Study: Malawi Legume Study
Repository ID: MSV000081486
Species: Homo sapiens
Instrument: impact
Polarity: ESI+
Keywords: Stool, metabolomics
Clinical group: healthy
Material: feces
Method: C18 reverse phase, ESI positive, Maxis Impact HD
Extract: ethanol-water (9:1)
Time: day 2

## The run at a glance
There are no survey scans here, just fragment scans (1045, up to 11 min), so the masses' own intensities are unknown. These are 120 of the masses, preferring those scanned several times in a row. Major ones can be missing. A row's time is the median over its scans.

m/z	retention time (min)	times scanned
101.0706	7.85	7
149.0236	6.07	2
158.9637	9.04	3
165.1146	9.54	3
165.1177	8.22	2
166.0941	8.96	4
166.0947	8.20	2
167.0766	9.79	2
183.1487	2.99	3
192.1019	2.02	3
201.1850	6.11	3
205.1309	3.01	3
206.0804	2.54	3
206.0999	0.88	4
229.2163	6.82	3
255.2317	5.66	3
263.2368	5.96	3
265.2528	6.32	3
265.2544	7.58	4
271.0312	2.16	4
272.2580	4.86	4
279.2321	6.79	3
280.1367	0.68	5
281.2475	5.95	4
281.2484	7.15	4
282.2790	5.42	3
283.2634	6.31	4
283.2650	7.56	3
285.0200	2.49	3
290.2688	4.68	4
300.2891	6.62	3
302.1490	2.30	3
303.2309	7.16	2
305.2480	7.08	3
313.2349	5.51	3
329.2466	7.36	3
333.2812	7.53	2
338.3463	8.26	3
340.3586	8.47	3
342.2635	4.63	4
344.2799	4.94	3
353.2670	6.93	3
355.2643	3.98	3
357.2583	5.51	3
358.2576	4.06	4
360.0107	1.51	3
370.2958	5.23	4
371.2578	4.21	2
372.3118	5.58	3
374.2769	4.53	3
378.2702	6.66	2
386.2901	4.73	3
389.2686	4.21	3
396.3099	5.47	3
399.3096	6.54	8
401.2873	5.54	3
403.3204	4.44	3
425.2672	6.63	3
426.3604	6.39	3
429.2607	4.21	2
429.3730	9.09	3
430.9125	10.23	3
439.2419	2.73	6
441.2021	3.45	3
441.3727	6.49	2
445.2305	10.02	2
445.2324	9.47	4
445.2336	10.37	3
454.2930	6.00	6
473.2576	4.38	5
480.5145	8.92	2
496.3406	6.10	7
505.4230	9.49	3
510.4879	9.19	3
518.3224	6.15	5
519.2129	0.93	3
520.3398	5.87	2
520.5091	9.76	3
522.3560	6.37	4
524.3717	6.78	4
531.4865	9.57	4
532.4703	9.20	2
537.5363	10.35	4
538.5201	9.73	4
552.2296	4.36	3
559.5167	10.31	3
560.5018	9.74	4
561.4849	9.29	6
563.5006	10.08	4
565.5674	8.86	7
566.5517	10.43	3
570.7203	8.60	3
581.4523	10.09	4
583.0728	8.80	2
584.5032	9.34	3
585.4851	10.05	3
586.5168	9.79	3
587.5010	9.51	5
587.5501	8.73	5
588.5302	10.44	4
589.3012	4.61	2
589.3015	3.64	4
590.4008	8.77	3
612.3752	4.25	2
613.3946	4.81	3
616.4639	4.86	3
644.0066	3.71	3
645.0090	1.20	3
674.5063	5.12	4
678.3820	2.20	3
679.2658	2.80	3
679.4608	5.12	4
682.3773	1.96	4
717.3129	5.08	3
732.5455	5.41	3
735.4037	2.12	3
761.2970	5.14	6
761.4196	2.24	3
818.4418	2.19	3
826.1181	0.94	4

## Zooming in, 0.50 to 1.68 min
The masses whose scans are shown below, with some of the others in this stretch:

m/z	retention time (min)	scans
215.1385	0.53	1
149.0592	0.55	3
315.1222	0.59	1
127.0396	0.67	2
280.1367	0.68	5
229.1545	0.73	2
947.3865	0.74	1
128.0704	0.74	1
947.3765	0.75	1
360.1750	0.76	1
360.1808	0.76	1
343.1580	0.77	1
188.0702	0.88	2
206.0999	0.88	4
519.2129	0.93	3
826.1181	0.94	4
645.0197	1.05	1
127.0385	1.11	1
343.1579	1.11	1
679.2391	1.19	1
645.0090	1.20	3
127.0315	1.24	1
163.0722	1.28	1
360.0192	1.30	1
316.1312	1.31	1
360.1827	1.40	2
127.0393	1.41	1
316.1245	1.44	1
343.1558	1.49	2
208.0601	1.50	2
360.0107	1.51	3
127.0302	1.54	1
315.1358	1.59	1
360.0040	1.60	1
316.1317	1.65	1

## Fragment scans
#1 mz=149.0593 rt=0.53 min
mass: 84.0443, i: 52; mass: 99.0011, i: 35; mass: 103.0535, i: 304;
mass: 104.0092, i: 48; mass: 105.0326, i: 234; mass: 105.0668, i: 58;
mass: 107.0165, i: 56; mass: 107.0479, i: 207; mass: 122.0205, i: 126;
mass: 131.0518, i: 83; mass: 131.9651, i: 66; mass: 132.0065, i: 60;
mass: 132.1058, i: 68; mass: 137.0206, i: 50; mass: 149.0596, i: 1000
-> Likely formula C9H8O2 ([M+H]+, ion C9H9O2+).

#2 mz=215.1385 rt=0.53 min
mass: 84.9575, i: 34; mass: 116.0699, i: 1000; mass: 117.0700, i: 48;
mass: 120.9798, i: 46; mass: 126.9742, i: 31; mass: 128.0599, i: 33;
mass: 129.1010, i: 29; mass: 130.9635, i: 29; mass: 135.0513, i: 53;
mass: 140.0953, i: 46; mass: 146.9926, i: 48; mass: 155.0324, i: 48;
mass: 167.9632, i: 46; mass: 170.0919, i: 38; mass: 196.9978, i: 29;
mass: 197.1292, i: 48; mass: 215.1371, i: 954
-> Tentative formulas, best first: C10H19N2O3+, score 0.83. The first would be C10H18N2O3 as [M+H]+. Assuming C10H19N2O3+: fragments: 197.1292 C10H17N2O2+, 117.0700 C9H9+, 116.0699 C5H10NO2+.

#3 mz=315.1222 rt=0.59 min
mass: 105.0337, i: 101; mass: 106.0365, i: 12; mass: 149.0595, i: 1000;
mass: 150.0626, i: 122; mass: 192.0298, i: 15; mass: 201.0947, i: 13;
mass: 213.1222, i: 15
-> [M+H]+ of C18H18O5, probably Diethylene glycol dibenzoate, O=C(OCCOCCOC(=O)c1ccccc1)c1ccccc1. (p = 0.84).
Peak assignments:
  149.0595 C9H9O2+ (piece *CCOC(=O)c1ccccc1)
  105.0337 C7H5O+ benzoyl
Possible structures for C18H18O5 [M+H]+ (probability):
  0.84 Diethylene glycol dibenzoate, O=C(OCCOCCOC(=O)c1ccccc1)c1ccccc1
  0.16 something else

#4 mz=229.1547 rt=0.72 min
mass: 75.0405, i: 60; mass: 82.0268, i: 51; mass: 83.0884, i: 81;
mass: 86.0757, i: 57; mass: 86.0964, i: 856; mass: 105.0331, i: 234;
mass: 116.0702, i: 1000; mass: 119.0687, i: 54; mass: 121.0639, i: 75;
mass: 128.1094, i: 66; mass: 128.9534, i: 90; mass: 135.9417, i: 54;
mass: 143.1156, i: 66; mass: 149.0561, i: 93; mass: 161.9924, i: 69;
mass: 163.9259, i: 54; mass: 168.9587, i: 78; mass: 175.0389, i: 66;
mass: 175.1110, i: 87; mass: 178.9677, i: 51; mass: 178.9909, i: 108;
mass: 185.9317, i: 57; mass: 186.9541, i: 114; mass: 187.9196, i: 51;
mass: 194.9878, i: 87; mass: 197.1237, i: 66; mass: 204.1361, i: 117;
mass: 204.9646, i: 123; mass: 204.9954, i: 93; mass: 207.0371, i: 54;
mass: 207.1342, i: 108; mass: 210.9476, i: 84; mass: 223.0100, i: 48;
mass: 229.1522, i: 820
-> Fragments with one fitting formula: 116.0702 C5H10NO2+, 86.0964 C5H12N+. Possible markers: 86.0964 (leucine or isoleucine immonium). Tentative formulas, best first: C11H21N2O3+, score 0.25.

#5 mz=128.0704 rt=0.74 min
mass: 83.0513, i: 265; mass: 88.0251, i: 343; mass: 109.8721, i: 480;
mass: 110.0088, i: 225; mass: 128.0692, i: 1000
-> Tentative composition C6H10NO2+.

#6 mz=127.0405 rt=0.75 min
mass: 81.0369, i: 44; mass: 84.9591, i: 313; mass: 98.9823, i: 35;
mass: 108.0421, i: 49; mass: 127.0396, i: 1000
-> Tentative composition C6H7O3+.

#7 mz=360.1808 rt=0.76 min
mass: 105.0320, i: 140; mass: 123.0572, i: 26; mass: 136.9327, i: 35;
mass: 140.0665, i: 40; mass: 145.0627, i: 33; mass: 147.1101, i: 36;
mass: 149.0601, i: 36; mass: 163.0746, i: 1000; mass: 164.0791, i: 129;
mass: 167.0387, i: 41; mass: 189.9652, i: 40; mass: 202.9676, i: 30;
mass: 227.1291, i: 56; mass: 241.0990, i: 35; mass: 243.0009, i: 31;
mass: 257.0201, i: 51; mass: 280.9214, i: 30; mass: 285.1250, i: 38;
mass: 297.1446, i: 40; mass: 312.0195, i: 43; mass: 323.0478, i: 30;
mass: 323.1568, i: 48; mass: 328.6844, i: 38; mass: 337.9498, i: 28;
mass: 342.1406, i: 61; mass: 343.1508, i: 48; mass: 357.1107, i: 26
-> Tentative composition C20H26NO5+. This scan alone may not settle the call. (p = 0.89).
Peak assignments:
  227.1291 C12H19O4+
  163.0746 C10H11O2+

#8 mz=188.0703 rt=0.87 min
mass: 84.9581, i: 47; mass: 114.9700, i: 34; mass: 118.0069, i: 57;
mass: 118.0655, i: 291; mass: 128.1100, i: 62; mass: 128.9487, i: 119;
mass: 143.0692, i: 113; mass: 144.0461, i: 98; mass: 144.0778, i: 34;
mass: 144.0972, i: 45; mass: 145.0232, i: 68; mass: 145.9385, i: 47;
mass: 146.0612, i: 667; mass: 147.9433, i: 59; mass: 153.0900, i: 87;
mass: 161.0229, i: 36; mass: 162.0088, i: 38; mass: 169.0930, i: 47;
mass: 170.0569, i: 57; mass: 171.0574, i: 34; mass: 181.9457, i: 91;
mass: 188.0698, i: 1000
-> Composition C11H10NO2+; not identified further. (p = 0.97).
Peak assignments:
  188.0698 C11H10NO2+ precursor
  146.0612 C9H8NO+ loss of C2H2O
  118.0655 C8H8N+ loss of C3H2O2

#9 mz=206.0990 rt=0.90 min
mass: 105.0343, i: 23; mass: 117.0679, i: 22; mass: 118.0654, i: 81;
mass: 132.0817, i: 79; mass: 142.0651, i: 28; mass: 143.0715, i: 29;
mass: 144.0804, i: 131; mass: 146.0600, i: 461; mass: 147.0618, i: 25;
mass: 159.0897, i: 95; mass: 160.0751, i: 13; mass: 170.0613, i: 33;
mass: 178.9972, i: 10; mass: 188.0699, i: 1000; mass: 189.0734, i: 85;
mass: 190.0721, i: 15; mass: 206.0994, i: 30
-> Fragments with one fitting formula: 144.0804 C10H10N+, 132.0817 C9H10N+, 118.0654 C8H8N+.

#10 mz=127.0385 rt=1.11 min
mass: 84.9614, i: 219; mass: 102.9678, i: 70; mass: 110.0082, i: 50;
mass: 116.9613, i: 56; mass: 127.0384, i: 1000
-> Tentative composition C6H7O3+. This scan alone may not settle the call.

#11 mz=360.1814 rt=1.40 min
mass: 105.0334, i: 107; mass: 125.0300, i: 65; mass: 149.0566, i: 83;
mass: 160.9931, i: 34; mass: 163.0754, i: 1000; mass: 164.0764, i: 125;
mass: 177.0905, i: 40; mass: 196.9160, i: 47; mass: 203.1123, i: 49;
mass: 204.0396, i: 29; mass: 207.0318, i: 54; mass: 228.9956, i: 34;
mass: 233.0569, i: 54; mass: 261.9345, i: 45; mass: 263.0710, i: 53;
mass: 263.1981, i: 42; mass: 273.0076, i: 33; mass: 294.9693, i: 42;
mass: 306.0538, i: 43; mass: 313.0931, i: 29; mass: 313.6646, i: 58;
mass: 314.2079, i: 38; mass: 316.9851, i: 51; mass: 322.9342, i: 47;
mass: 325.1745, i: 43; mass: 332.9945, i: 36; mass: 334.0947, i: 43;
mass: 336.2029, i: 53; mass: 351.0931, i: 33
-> Tentative composition C20H26NO5+. (p = 0.80).
Peak assignments:
  163.0754 C10H11O2+
  105.0334 C7H5O+

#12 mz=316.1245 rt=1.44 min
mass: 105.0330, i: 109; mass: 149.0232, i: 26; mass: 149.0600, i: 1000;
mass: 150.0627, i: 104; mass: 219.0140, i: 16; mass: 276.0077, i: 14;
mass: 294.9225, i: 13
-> Not annotated.

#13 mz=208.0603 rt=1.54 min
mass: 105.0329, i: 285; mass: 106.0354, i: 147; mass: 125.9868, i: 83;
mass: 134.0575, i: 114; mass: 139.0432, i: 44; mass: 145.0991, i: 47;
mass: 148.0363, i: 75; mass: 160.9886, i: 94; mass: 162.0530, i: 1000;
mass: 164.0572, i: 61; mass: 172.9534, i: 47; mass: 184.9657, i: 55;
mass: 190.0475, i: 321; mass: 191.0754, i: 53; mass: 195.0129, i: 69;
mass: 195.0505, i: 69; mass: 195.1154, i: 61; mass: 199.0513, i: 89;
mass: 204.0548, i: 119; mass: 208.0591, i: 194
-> Composition C10H10NO4+; not identified further.

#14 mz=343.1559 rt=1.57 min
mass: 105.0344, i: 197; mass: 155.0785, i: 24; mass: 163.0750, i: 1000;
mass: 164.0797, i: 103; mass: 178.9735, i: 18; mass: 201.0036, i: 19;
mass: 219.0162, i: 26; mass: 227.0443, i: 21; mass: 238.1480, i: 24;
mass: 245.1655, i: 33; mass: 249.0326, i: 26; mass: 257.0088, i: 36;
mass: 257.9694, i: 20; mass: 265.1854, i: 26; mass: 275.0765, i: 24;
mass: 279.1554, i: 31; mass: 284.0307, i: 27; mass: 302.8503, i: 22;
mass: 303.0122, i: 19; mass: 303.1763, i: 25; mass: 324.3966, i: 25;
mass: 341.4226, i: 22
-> Likely Di(propylene glycol) dibenzoate, CC(COCC(C)OC(=O)c1ccccc1)OC(=O)c1ccccc1 or a close isomer (C20H22O5, [M+H]+). (p = 0.78). Likely class: Benzene and substituted derivatives. This scan alone may not settle the call.
Peak assignments:
  163.0750 C10H11O2+
  105.0344 C7H5O+
Possible structures for C20H22O5 [M+H]+ (probability):
  0.35 Di(propylene glycol) dibenzoate, CC(COCC(C)OC(=O)c1ccccc1)OC(=O)c1ccccc1
  0.08 2-(2-benzoyloxypropoxy)propyl benzoate, CC(COC(=O)c1ccccc1)OCC(C)OC(=O)c1ccccc1
  0.07 3-(3-benzoyloxypropoxy)propyl benzoate, O=C(OCCCOCCCOC(=O)c1ccccc1)c1ccccc1
  0.06 2-(1-benzoyloxypropan-2-yloxy)propyl benzoate, CC(COC(=O)c1ccccc1)OC(C)COC(=O)c1ccccc1
  0.44 something else

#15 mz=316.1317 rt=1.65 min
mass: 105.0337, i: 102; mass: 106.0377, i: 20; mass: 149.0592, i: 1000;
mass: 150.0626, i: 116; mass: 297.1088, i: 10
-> Tentative formulas, best first: C16H18N3O4+, score 0.14.

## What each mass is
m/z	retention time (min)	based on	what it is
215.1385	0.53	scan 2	unknown
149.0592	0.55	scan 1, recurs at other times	probably C9H8O2 [M+H]+ (perhaps background, or a peak's tail)
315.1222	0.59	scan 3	likely Diethylene glycol dibenzoate, C18H18O5 [M+H]+, usually a lab contaminant
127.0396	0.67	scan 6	tentatively C6H7O3+
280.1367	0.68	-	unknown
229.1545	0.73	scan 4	unknown
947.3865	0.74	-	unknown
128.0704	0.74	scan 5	tentatively C6H10NO2+
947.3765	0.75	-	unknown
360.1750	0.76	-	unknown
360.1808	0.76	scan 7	tentatively C20H26NO5+
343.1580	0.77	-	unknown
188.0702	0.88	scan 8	C11H10NO2+
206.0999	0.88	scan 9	unknown
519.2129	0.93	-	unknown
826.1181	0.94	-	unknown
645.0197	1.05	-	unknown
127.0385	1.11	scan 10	tentatively C6H7O3+
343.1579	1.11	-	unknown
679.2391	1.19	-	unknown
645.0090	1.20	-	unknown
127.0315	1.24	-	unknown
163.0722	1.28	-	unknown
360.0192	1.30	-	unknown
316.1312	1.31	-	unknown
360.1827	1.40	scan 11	tentatively C20H26NO5+
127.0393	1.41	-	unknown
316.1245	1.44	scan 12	unknown
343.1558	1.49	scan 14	likely Di(propylene glycol) dibenzoate or an isomer, C20H22O5 [M+H]+, usually a lab contaminant
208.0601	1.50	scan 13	probably C10H10NO4+
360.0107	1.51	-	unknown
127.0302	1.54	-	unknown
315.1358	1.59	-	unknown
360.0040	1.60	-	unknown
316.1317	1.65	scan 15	unknown